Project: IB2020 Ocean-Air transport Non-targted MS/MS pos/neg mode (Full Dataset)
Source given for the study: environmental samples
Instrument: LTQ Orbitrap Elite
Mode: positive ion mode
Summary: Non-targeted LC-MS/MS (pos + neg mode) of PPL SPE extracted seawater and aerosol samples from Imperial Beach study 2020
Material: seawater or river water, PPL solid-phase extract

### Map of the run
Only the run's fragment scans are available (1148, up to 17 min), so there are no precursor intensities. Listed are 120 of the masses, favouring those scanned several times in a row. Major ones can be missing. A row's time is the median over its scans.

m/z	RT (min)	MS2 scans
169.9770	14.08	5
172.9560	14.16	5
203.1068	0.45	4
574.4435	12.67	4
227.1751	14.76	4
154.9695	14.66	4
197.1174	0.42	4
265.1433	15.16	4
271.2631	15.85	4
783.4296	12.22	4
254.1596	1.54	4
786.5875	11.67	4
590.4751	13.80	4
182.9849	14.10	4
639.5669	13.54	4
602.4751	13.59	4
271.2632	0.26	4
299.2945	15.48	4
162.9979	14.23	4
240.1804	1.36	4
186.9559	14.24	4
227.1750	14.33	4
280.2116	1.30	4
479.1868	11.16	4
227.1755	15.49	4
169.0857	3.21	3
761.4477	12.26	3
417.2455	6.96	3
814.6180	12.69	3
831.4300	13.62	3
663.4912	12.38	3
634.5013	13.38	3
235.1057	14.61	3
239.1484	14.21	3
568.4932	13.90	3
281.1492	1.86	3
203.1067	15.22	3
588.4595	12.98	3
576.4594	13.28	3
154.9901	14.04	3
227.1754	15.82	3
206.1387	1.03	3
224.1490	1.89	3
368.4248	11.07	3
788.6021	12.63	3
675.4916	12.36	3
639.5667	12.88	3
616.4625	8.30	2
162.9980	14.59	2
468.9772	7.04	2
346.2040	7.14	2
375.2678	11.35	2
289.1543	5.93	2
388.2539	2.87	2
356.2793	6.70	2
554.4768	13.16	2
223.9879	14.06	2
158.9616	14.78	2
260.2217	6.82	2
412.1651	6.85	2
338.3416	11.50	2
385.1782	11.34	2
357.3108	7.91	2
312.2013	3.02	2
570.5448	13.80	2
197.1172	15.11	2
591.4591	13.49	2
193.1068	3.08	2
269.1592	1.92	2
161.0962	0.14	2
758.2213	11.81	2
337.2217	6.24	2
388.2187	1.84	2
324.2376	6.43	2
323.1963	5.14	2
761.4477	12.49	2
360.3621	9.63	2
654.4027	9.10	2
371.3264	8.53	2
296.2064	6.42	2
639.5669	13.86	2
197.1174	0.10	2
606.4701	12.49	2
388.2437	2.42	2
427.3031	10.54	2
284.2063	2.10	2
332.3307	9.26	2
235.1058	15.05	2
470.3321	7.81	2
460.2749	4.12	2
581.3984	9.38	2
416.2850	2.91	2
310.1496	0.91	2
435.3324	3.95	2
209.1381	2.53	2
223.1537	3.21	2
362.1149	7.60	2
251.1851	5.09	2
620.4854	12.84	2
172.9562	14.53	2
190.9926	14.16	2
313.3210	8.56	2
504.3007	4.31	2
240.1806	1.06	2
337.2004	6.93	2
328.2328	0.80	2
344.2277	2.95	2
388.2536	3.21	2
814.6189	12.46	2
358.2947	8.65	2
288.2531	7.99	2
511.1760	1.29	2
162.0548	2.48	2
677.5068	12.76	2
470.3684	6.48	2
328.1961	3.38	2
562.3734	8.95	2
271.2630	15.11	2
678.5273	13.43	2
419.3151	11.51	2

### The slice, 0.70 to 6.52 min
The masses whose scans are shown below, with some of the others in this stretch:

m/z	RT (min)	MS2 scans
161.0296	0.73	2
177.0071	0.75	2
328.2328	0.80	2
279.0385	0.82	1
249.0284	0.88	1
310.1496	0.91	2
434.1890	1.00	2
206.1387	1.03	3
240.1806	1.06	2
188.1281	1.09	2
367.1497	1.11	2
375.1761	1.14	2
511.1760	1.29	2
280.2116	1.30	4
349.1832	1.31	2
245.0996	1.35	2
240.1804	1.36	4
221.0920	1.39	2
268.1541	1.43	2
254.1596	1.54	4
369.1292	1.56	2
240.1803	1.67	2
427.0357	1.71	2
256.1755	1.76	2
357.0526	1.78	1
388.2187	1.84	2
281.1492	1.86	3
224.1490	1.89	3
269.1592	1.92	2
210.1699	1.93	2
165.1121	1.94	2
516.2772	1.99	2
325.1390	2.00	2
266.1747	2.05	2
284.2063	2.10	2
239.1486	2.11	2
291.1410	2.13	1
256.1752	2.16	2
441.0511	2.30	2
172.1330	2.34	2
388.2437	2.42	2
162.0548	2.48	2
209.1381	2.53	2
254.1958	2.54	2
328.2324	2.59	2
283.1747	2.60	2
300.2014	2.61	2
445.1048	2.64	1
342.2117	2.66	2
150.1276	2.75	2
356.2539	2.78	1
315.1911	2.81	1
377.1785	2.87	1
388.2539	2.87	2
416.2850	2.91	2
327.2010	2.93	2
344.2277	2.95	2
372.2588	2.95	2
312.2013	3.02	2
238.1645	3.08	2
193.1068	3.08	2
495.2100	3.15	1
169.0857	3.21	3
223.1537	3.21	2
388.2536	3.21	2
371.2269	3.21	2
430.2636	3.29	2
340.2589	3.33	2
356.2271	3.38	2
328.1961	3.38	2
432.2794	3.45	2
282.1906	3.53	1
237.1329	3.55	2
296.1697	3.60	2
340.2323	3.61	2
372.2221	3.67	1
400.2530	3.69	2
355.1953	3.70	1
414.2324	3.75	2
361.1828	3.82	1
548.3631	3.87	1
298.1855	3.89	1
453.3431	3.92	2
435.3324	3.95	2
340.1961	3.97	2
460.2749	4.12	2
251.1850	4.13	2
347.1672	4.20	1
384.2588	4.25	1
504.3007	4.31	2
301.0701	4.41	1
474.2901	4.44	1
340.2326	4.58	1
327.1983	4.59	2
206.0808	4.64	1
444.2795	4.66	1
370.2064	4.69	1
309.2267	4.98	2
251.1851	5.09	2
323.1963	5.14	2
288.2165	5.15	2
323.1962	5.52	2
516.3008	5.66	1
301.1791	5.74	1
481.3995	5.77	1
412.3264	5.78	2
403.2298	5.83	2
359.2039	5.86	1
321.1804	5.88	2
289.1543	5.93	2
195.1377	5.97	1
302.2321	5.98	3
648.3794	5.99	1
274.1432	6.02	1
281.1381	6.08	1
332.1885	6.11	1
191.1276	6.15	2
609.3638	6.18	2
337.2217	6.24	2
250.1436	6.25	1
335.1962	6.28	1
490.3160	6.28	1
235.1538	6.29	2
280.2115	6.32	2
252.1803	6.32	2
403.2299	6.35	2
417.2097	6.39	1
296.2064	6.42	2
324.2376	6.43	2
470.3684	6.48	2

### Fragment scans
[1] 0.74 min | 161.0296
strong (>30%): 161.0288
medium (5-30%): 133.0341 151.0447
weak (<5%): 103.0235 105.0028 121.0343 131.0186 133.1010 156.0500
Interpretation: Probably not a sample metabolite as such: magnesium adduct ion, MgC4H9O5+. This scan alone may not settle the call.

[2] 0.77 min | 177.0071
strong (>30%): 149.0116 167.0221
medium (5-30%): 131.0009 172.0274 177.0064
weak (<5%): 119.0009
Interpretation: Reads as metal adduct ion.

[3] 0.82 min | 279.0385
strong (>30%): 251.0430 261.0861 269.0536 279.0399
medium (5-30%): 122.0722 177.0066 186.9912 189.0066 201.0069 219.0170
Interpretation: Losses from the precursor: CO to 251.0430, C2H4O2 to 219.0170. Formula: undetermined. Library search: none.

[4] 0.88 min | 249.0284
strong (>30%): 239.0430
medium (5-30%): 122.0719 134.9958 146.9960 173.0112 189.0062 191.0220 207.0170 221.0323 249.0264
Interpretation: Losses from the precursor: CO to 221.0323, C2H2O to 207.0170, C2H4O2 to 189.0062. Formula: undetermined. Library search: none.

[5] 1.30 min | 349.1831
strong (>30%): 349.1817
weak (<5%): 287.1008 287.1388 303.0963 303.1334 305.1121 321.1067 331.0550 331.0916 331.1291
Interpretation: Ion formula C14H30NaO8+; adduct and structure open. This ion alone may not settle the call.

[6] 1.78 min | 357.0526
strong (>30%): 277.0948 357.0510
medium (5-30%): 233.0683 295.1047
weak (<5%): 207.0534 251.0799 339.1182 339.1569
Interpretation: Losses from the precursor: SO3 to 277.0948. Formula: undetermined. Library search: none.

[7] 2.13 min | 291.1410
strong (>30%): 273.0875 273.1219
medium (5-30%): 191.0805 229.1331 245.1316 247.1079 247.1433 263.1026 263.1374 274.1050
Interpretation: Formula: undetermined. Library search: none.

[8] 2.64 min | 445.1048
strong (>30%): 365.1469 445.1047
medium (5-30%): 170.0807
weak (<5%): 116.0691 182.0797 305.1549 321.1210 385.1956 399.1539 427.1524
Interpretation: Losses from the precursor: SO3 to 365.1469. Fragments with one fitting formula: 170.0807 C8H12NO3+. Formula: undetermined. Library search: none.

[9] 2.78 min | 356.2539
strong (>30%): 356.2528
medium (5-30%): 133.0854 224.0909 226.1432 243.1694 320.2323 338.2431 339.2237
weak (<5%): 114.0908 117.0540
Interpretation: Ion C18H34N3O4+, likely [M+H]+ of C18H33N3O4; structure open.
Annotated peaks:
- 356.2528: precursor
- 338.2431: C18H32N3O3+
- 320.2323: C18H30N3O2+
- 243.1694: C12H23N2O3+
- 226.1432: C12H20NO3+
- 117.0540: C5H9O3+
- 114.0908: C6H12NO+

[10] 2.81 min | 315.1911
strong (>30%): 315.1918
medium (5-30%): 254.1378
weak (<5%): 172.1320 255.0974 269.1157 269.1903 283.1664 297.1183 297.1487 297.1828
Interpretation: Fragments with one fitting formula: 172.1320 C9H18NO2+. Formula: undetermined. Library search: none.

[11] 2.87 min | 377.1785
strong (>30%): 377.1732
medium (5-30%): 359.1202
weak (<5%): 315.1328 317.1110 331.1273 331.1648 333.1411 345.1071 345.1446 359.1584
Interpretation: Formula: undetermined. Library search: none.

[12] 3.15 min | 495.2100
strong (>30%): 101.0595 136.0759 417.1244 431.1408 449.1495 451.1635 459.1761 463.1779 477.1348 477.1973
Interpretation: Losses from the precursor: H2O to 477.1973. Fragments with one fitting formula: 101.0595 C5H9O2+. Formula: undetermined. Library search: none.

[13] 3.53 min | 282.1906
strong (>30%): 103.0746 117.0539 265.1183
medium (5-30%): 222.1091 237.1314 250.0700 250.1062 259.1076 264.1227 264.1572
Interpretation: Ion C12H28NO6+, likely [M+NH4]+ of C12H24O6; structure open.

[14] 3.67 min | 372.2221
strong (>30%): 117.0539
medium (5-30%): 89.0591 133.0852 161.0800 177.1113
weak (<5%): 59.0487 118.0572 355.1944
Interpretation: Likely COC(=O)COCCOCCOCCOCCOCCOCCO (C15H30O9, [M+NH4]+).
Annotated peaks:
- 177.1113: C8H17O4+ from *CCOCCOCCOCCO
- 161.0800: C7H13O4+
- 133.0852: C6H13O3+ from *CCOCCOCCO
- 117.0539: C5H9O3+
- 89.0591: C4H9O2+ from *CCOCCO
Chance of each structure for C15H30O9 [M+NH4]+:
- COC(=O)COCCOCCOCCOCCOCCOCCO 73%
- O=C(O)CCOCCOCCOCCOCCOCCOCCO 5%
- something else 22%

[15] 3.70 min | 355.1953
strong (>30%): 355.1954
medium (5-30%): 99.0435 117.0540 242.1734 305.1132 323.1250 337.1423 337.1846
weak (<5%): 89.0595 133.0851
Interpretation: Elutes with scan 14, and the two masses fit one molecule, C15H30O9, as [M+NH4]+ there and [M+H]+ here. The ion is then C15H31O9+.
Annotated peaks:
- 355.1954: precursor
- 337.1846: C15H29O8+
- 133.0851: C6H13O3+
- 117.0540: C5H9O3+
- 99.0435: C5H7O2+
- 89.0595: C4H9O2+
Chance of each structure for C15H30O9 [M+H]+:
- COC(=O)COCCOCCOCCOCCOCCOCCO 17%
- O=C(O)CCOCCOCCOCCOCCOCCOCCO 10%
- something else 73%

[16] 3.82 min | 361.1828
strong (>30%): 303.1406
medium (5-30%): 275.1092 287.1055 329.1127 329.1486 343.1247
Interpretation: Tentative formulas, best first: C21H29O3S+, score 0.30; C15H30NaO8+, score 0.13. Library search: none.

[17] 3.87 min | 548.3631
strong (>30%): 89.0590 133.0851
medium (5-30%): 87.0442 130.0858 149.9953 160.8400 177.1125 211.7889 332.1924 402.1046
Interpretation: Ion C24H54NO12+, likely [M+NH4]+ of C24H50O12; structure open. This scan alone may not settle the call.
Annotated peaks:
- 133.0851: C6H13O3+
- 89.0590: C4H9O2+
- 87.0442: C4H7O2+
Chance of each structure for C24H50O12 [M+NH4]+:
- CCOCCOCCOCCOCCOCCOCCOCCOCCOCCOCCOCCO (in silico) 7%
- OCCOCCOCCOCCOCCCCOCCOCCOCCOCCOCCOCCO (in silico) 3%
- something else 90%

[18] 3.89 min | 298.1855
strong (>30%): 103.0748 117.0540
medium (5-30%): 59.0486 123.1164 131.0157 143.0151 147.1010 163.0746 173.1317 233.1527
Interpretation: Tentative formulas, best first: C12H28NO7+, score 0.73. The first would be C12H24O7 as [M+NH4]+. If C12H28NO7+: fragments: 163.0746 C10H11O2+, 147.1010 C7H15O3+, 123.1164 C9H15+, 117.0540 C5H9O3+, 103.0748 C5H11O2+, 59.0486 C3H7O+. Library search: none.

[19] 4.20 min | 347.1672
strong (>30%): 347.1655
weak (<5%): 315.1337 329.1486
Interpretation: Tentative composition C14H28NaO8+. This ion alone may not settle the call.

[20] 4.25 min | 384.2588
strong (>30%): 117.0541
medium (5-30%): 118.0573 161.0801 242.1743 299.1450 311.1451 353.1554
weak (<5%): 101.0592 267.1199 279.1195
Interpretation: Tentative composition C17H38NO8+.
Annotated peaks:
- 161.0801: C7H13O4+
- 117.0541: C5H9O3+

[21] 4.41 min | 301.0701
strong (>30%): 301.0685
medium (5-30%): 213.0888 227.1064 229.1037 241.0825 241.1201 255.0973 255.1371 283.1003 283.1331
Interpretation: Tentative composition C16H13O6+. This scan alone may not settle the call.

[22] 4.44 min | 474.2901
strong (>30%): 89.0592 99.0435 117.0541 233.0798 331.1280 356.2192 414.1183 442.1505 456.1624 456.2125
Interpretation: Ion formula C20H44NO11+; adduct and structure open. This scan alone may not settle the call.

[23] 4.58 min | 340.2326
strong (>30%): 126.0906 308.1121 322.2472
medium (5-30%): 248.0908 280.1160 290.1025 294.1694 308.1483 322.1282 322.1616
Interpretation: Fragments with one fitting formula: 126.0906 C7H12NO+. Formula: undetermined. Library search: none.

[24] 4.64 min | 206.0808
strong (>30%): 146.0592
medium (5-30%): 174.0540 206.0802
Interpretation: Ion C11H12NO3+, likely [M+H]+ of C11H11NO3; structure open. This scan alone may not settle the call.
Annotated peaks:
- 206.0802: precursor
- 174.0540: C10H8NO2+
- 146.0592: C9H8NO+

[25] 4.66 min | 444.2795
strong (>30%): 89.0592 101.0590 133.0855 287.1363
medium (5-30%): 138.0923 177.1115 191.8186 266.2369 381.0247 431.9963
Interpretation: Ion C19H42NO10+, likely [M+NH4]+ of C19H38O10; structure open. This scan alone may not settle the call.
Annotated peaks:
- 177.1115: C8H17O4+
- 133.0855: C6H13O3+
- 101.0590: C5H9O2+
- 89.0592: C4H9O2+
Chance of each structure for C19H38O10 [M+NH4]+:
- COC(=O)CCCOCCOCCOCCOCCOCCOCCOCCO (in silico) 6%
- CCOC(=O)CCOCCOCCOCCOCCOCCOCCOCCO 5%
- something else 89%

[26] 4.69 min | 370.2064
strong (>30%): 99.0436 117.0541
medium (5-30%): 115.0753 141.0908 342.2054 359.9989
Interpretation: Tentative formulas, best first: C15H32NO9+, score 0.68. If C15H32NO9+: assigned product ions: 141.0908 C8H13O2+, 117.0541 C5H9O3+, 115.0753 C6H11O2+, 99.0436 C5H7O2+. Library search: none.

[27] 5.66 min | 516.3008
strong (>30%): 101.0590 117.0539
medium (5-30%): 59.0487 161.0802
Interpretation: Ion C22H46NO12+, likely [M+NH4]+ of C22H42O12; structure open.
Annotated peaks:
- 161.0802: C7H13O4+
- 117.0539: C5H9O3+
- 101.0590: C5H9O2+
- 59.0487: C3H7O+
Chance of each structure for C22H42O12 [M+NH4]+:
- CCOC(=O)CCOCCOCCOCCOCCOCCOCCOCCOCC(=O)OC 6%
- COC(=O)COCCOCCOCCOCCOCCOCCOCCOCCOCC(C)=O (in silico) 5%
- COC(=O)CCCOCCOCCOCCOCCOCCOCCOCCOCC(=O)OC (in silico) 3%
- something else 86%

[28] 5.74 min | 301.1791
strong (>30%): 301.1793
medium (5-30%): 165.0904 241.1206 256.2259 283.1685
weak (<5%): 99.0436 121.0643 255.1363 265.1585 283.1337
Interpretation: Ion C19H25O3+, likely [M+H]+ of C19H24O3; structure open.
Annotated peaks:
- 301.1793: precursor
- 283.1685: C19H23O2+
- 265.1585: C19H21O+
- 255.1363: C17H19O2+
- 241.1206: C16H17O2+
- 165.0904: C10H13O2+
- 121.0643: C8H9O+
- 99.0436: C5H7O2+

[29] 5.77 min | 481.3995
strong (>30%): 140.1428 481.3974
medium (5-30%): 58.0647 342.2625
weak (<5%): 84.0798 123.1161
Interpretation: Ion C28H53N2O4+, likely [M+H]+ of C28H52N2O4; structure open. Class: Fatty Acyls.
Annotated peaks:
- 481.3974: precursor
- 342.2625: C19H36NO4+
- 140.1428: C9H18N+
- 123.1161: C9H15+
- 58.0647: C3H8N+

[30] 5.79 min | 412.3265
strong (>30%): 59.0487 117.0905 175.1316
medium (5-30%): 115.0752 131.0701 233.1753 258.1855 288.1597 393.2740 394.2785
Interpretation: Ion C20H46NO7+, likely [M+NH4]+ of C20H42O7; structure open.
Annotated peaks:
- 175.1316: C9H19O3+
- 131.0701: C6H11O3+
- 117.0905: C6H13O2+
- 115.0752: C6H11O2+
- 59.0487: C3H7O+
Chance of each structure for C20H42O7 [M+NH4]+:
- CCOC(C)COC(C)COC(C)COC(C)COC(C)COC(C)CO 44%
- CCOCC(C)OCC(C)OCC(C)OCC(C)OCC(C)OCC(C)O 27%
- something else 29%

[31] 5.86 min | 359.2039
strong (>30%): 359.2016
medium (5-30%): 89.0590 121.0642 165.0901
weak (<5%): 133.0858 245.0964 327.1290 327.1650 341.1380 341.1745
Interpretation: Fragments with one fitting formula: 133.0858 C6H13O3+, 121.0642 C8H9O+, 89.0590 C4H9O2+. Often a marker: 133.0858 (polyethylene glycol unit), 89.0590 (polyethylene glycol unit); isomers are possible. Formula: undetermined. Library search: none.

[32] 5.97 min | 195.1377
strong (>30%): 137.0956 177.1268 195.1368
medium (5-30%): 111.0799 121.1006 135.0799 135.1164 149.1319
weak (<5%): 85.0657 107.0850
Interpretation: Ion formula C12H19O2+; adduct and structure open.
Annotated peaks:
- 195.1368: precursor
- 177.1268: C12H17O+
- 149.1319: C11H17+
- 137.0956: C9H13O+
- 135.1164: C10H15+
- 135.0799: C9H11O+
- 121.1006: C9H13+
- 111.0799: C7H11O+
- 107.0850: C8H11+

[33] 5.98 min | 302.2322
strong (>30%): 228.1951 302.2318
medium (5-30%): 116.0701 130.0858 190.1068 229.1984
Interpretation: Ion formula C16H32NO4+; adduct and structure open.
Annotated peaks:
- 302.2318: precursor
- 228.1951: C13H26NO2+
- 190.1068: C8H16NO4+
- 130.0858: C6H12NO2+
- 116.0701: C5H10NO2+

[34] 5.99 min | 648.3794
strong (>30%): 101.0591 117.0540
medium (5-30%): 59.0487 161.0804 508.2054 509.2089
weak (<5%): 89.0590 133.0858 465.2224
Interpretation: Ion C28H58NO15+, likely [M+NH4]+ of C28H54O15; structure open.
Annotated peaks:
- 161.0804: C7H13O4+
- 117.0540: C5H9O3+
- 101.0591: C5H9O2+
- 59.0487: C3H7O+
Chance of each structure for C28H54O15 [M+NH4]+:
- CCOC(=O)CCOCCOCCOCCOCCOCCOCCOCCOCCOCCOCCOCC(=O)OC 15%
- CCC(=O)OCCOCCOCCOCCOCCOCCOCCOCCOCCOCCOCCOCC(=O)OC (in silico) 6%
- COC(=O)CCOCCOCCOCCOCCOCCOCCOCCOCCOCCOCCOCCOC(C)=O 4%
- something else 75%

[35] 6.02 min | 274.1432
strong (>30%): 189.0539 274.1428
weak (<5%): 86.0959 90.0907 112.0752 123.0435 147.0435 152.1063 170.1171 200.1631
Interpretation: Ion formula C16H20NO3+; adduct and structure open.
Annotated peaks:
- 274.1428: precursor
- 189.0539: C11H9O3+
- 170.1171: C9H16NO2+
- 152.1063: C9H14NO+
- 147.0435: C9H7O2+
- 123.0435: C7H7O2+
- 112.0752: C6H10NO+
- 90.0907: C4H12NO+
- 86.0959: C5H12N+

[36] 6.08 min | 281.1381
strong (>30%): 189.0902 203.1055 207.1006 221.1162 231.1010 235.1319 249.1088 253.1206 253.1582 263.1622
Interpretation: Ion formula C15H21O5+; adduct and structure open.
Annotated peaks:
- 235.1319: C14H19O3+
- 231.1010: C14H15O3+
- 221.1162: C13H17O3+
- 207.1006: C12H15O3+
- 203.1055: C13H15O2+
- 189.0902: C12H13O2+
Chance of each structure for C15H20O5 [M+H]+:
- C=C1C(=O)OC2C1CCC(C)C1(CCC(=O)O1)C2(C)O 22%
- CC1=C2CCC(C)C3(O)CCC(=O)OC3(C)C2OC1=O 15%
- something else 63%

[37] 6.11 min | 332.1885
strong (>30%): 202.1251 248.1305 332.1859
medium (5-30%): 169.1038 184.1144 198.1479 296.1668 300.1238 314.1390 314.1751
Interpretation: Ion C16H30NO4S+, likely [M+H]+ of C16H29NO4S; structure open.
Annotated peaks:
- 332.1859: precursor
- 296.1668: C16H26NO2S+
- 248.1305: C11H22NO3S+
- 202.1251: C10H20NOS+
- 198.1479: C11H20NO2+
- 184.1144: C10H18NS+
- 169.1038: C10H17S+

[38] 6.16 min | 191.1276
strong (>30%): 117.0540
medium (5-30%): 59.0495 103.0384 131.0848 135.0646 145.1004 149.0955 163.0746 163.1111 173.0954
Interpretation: Ion C9H19O4+, likely [M+H]+ of C9H18O4; structure open.
Annotated peaks:
- 135.0646: C5H11O4+
- 117.0540: C5H9O3+
- 103.0384: C4H7O3+
- 59.0495: C3H7O+

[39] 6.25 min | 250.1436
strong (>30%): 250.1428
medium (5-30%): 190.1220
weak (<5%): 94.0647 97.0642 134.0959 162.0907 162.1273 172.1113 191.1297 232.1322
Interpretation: Ion formula C14H20NO3+; adduct and structure open.
Annotated peaks:
- 250.1428: precursor
- 232.1322: C14H18NO2+
- 190.1220: C12H16NO+
- 172.1113: C12H14N+
- 162.1273: C11H16N+
- 162.0907: C10H12NO+
- 134.0959: C9H12N+
- 97.0642: C6H9O+

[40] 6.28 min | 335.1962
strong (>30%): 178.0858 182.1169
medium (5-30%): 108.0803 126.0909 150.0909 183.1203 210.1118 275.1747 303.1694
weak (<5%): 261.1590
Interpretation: Ion C18H27N2O4+, likely [M+H]+ of C18H26N2O4; structure open.
Annotated peaks:
- 303.1694: C17H23N2O3+
- 275.1747: C16H23N2O2+
- 210.1118: C11H16NO3+
- 182.1169: C10H16NO2+
- 178.0858: C10H12NO2+
- 150.0909: C9H12NO+
- 126.0909: C7H12NO+
- 108.0803: C7H10N+

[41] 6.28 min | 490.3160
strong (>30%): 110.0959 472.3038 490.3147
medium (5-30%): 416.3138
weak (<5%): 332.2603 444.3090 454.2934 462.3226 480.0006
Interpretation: Ion formula C28H44NO6+; adduct and structure open.
Annotated peaks:
- 490.3147: precursor
- 472.3038: C28H42NO5+
- 454.2934: C28H40NO4+
- 416.3138: C26H42NO3+
- 110.0959: C7H12N+
Chance of each structure for C28H43NO6 [M+H]+:
- Borrelidin, CC1CC(C)CC(C)C(O)C(C#N)=CC=CCC(C2CCCC2C(=O)O)OC(=O)CC(O)C(C)C1 14%
- something else 86%

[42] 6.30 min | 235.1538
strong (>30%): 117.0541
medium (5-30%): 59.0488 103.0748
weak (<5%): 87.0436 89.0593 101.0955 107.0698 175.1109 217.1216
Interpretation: Tentatively methyl 2-[2-(2-butoxyethoxy)ethoxy]acetate, CCCCOCCOCCOCC(=O)OC or a related isomer (C11H22O5, [M+H]+).
Annotated peaks:
- 117.0541: C5H9O3+
- 107.0698: C4H11O3+
- 103.0748: C5H11O2+
- 59.0488: C3H7O+
Chance of each structure for C11H22O5 [M+H]+:
- methyl 2-[2-(2-butoxyethoxy)ethoxy]acetate, CCCCOCCOCCOCC(=O)OC 38%
- something else 62%

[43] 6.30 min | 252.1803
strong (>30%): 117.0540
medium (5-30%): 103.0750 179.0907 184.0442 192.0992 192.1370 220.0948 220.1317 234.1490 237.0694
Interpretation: Elutes with scan 42, and together they fit one molecule, C11H22O5, as [M+H]+ there and [M+NH4]+ here. The ion is then C11H26NO5+.
Annotated peaks:
- 179.0907: C7H15O5+
- 117.0540: C5H9O3+
- 103.0750: C5H11O2+

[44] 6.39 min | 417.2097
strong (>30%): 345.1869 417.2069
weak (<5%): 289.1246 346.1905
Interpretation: Tentative composition C18H34NaO9+. This ion alone may not settle the call.
Annotated peaks:
- 417.2069: precursor
- 345.1869: C15H30NaO7+
- 289.1246: C11H22NaO7+

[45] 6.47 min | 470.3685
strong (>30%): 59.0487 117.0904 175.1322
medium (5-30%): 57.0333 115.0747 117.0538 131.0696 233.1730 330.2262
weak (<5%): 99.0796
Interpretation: Ion C23H52NO8+, likely [M+NH4]+ of C23H48O8; structure open. Class: Organooxygen compounds.
Annotated peaks:
- 233.1730: C12H25O4+
- 175.1322: C9H19O3+
- 131.0696: C6H11O3+
- 117.0904: C6H13O2+
- 117.0538: C5H9O3+
- 115.0747: C6H11O2+
- 99.0796: C6H11O+
- 59.0487: C3H7O+
- 57.0333: C3H5O+
Chance of each structure for C23H48O8 [M+NH4]+:
- CCOCC(C)OCC(C)OCC(C)OCC(C)OCC(C)OCC(C)OCC(C)O 19%
- CCOC(C)COC(C)COC(C)COC(C)COC(C)COC(C)COC(C)CO 18%
- something else 63%

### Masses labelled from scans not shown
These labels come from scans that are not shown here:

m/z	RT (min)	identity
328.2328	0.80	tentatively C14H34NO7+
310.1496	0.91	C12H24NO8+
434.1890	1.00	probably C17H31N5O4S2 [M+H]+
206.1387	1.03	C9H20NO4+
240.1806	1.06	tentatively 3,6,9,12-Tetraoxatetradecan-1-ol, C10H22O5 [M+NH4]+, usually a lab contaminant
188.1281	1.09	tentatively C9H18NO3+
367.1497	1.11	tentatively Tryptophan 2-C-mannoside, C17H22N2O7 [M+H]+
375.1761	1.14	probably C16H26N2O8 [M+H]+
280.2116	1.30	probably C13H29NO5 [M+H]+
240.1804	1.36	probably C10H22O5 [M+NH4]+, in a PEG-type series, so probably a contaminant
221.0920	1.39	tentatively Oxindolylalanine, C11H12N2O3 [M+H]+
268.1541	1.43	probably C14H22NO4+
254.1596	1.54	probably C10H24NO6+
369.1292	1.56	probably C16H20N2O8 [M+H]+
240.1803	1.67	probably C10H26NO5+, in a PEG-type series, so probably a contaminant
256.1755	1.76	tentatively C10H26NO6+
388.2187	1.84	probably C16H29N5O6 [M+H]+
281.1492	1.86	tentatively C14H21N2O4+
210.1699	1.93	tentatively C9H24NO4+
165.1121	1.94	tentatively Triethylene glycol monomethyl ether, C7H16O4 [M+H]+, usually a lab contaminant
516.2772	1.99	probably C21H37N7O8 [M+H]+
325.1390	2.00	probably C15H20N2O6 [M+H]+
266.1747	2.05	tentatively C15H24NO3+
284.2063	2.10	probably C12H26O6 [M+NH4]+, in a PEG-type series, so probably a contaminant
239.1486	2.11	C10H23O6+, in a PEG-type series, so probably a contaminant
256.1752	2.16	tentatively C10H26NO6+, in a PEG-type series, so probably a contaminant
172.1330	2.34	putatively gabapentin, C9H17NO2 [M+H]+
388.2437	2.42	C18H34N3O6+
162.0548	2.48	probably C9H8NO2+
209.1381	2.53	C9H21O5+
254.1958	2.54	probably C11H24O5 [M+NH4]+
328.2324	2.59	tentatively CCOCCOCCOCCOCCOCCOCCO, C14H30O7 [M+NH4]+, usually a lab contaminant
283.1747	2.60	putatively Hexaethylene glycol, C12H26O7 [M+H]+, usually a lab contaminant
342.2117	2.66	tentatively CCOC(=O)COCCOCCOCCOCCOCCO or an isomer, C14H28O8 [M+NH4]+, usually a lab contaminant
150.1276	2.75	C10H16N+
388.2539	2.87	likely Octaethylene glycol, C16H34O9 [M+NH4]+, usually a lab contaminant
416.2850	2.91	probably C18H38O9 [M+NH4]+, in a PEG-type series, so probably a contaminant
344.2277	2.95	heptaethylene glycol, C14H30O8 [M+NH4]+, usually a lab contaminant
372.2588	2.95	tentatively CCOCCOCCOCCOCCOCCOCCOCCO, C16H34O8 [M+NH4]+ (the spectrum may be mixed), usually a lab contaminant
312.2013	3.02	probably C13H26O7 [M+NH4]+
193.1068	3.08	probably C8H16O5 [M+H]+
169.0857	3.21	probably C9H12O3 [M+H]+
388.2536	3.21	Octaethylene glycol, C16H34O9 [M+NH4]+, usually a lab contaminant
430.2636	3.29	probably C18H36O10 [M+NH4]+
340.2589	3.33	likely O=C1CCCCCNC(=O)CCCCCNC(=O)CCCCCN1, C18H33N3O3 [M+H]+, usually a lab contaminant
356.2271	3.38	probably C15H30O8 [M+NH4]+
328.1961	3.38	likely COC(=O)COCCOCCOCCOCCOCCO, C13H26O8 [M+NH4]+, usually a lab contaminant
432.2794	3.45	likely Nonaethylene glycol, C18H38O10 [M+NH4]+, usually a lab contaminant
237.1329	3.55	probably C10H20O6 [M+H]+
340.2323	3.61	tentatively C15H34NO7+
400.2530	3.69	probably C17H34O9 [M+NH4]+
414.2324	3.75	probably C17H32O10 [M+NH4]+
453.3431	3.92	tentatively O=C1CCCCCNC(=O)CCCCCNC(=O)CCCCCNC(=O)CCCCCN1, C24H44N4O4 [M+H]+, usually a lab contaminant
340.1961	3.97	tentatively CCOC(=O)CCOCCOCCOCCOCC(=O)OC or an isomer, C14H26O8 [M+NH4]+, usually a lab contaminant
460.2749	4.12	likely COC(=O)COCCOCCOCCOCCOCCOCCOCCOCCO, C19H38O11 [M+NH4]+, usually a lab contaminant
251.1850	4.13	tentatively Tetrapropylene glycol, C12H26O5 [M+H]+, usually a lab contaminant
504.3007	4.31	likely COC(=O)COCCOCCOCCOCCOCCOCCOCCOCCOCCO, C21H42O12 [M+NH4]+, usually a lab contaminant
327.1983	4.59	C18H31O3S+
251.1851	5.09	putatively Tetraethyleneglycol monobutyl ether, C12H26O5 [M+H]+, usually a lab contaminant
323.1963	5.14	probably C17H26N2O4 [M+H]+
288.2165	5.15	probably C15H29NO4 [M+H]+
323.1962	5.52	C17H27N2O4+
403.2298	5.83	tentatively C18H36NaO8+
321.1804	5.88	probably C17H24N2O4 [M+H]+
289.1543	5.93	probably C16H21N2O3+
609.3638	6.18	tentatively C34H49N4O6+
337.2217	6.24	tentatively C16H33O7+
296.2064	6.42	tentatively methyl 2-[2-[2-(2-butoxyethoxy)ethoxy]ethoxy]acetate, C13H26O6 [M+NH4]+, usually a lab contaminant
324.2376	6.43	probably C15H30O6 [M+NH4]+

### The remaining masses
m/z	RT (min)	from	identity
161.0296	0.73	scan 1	probably a magnesium adduct ion
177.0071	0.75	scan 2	probably a metal adduct ion
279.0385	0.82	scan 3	unlabelled
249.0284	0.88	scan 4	unlabelled
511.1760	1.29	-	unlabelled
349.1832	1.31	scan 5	probably C14H30NaO8+
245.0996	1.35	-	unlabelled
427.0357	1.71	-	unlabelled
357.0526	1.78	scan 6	unlabelled
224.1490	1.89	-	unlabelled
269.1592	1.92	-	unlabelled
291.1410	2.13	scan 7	unlabelled
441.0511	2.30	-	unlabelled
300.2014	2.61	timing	probably [M+NH4]+ of the molecule that gives 283.1747 (putatively Hexaethylene glycol), usually a lab contaminant
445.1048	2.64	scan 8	unlabelled
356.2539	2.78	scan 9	probably C18H33N3O4 [M+H]+
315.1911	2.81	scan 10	unlabelled
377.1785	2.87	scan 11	unlabelled
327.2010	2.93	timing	probably [M+H]+ of the molecule that gives 344.2277 (heptaethylene glycol), usually a lab contaminant
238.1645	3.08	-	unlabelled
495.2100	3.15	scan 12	unlabelled
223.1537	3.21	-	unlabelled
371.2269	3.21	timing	probably [M+H]+ of the molecule that gives 388.2536 (Octaethylene glycol), usually a lab contaminant
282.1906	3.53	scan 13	probably C12H24O6 [M+NH4]+
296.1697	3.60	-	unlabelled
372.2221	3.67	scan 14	likely COC(=O)COCCOCCOCCOCCOCCOCCO, C15H30O9 [M+NH4]+, usually a lab contaminant
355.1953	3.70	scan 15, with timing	probably [M+H]+ of the molecule that gives 372.2221 (likely COC(=O)COCCOCCOCCOCCOCCOCCO), usually a lab contaminant
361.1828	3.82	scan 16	unlabelled
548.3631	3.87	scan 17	probably C24H50O12 [M+NH4]+
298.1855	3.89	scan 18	unlabelled
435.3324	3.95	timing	probably [M+H-H2O]+ of the molecule that gives 453.3431 (tentatively O=C1CCCCCNC(=O)CCCCCNC(=O)CCCCCNC(=O)CCCCCN1), usually a lab contaminant
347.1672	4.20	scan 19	tentatively C14H28NaO8+
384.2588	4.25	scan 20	tentatively C17H38NO8+
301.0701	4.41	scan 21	tentatively C16H13O6+
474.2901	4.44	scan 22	probably C20H44NO11+
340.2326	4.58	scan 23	unlabelled
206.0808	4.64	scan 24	probably C11H11NO3 [M+H]+
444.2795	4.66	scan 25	probably C19H38O10 [M+NH4]+
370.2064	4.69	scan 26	unlabelled
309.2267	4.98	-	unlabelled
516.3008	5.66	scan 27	probably C22H42O12 [M+NH4]+
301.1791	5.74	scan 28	probably C19H24O3 [M+H]+
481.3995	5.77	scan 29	probably C28H52N2O4 [M+H]+
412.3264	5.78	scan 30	probably C20H42O7 [M+NH4]+
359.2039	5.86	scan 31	unlabelled
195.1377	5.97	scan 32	C12H19O2+
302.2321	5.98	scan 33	C16H32NO4+
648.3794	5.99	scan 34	probably C28H54O15 [M+NH4]+
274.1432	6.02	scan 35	C16H20NO3+
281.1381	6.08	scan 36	C15H21O5+
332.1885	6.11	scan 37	probably C16H29NO4S [M+H]+
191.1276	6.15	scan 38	probably C9H18O4 [M+H]+
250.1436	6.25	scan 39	C14H20NO3+
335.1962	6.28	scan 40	probably C18H26N2O4 [M+H]+
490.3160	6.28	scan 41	C28H44NO6+
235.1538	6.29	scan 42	tentatively methyl 2-[2-(2-butoxyethoxy)ethoxy]acetate or an isomer, C11H22O5 [M+H]+, usually a lab contaminant
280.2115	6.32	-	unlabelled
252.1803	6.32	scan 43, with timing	probably [M+NH4]+ of the molecule that gives 235.1538 (tentatively methyl 2-[2-(2-butoxyethoxy)ethoxy]acetate or an isomer), usually a lab contaminant
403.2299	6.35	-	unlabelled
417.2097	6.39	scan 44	tentatively C18H34NaO9+
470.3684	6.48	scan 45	probably C23H48O8 [M+NH4]+

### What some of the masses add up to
- At 2.60 min, 2 masses probably come from one molecule, putatively Hexaethylene glycol (C12H26O7), usually a lab contaminant: 283.1747 [M+H]+ and 300.2014 [M+NH4]+.
- At 2.95 min, 2 masses probably come from one molecule, heptaethylene glycol (C14H30O8), usually a lab contaminant: 344.2277 [M+NH4]+ and 327.2010 [M+H]+.
- At 3.21 min, 2 masses probably come from one molecule, Octaethylene glycol (C16H34O9), usually a lab contaminant: 388.2536 [M+NH4]+ and 371.2269 [M+H]+.
- At 3.67 min, 2 masses probably come from one molecule, likely COC(=O)COCCOCCOCCOCCOCCOCCO (C15H30O9), usually a lab contaminant: 372.2221 [M+NH4]+ and 355.1953 [M+H]+.
- At 3.92 min, 2 masses probably come from one molecule, tentatively O=C1CCCCCNC(=O)CCCCCNC(=O)CCCCCNC(=O)CCCCCN1 (C24H44N4O4), usually a lab contaminant: 453.3431 [M+H]+ and 435.3324 [M+H-H2O]+.
- At 6.29 min, 2 masses probably come from one molecule, tentatively methyl 2-[2-(2-butoxyethoxy)ethoxy]acetate or an isomer (C11H22O5), usually a lab contaminant: 235.1538 [M+H]+ and 252.1803 [M+NH4]+.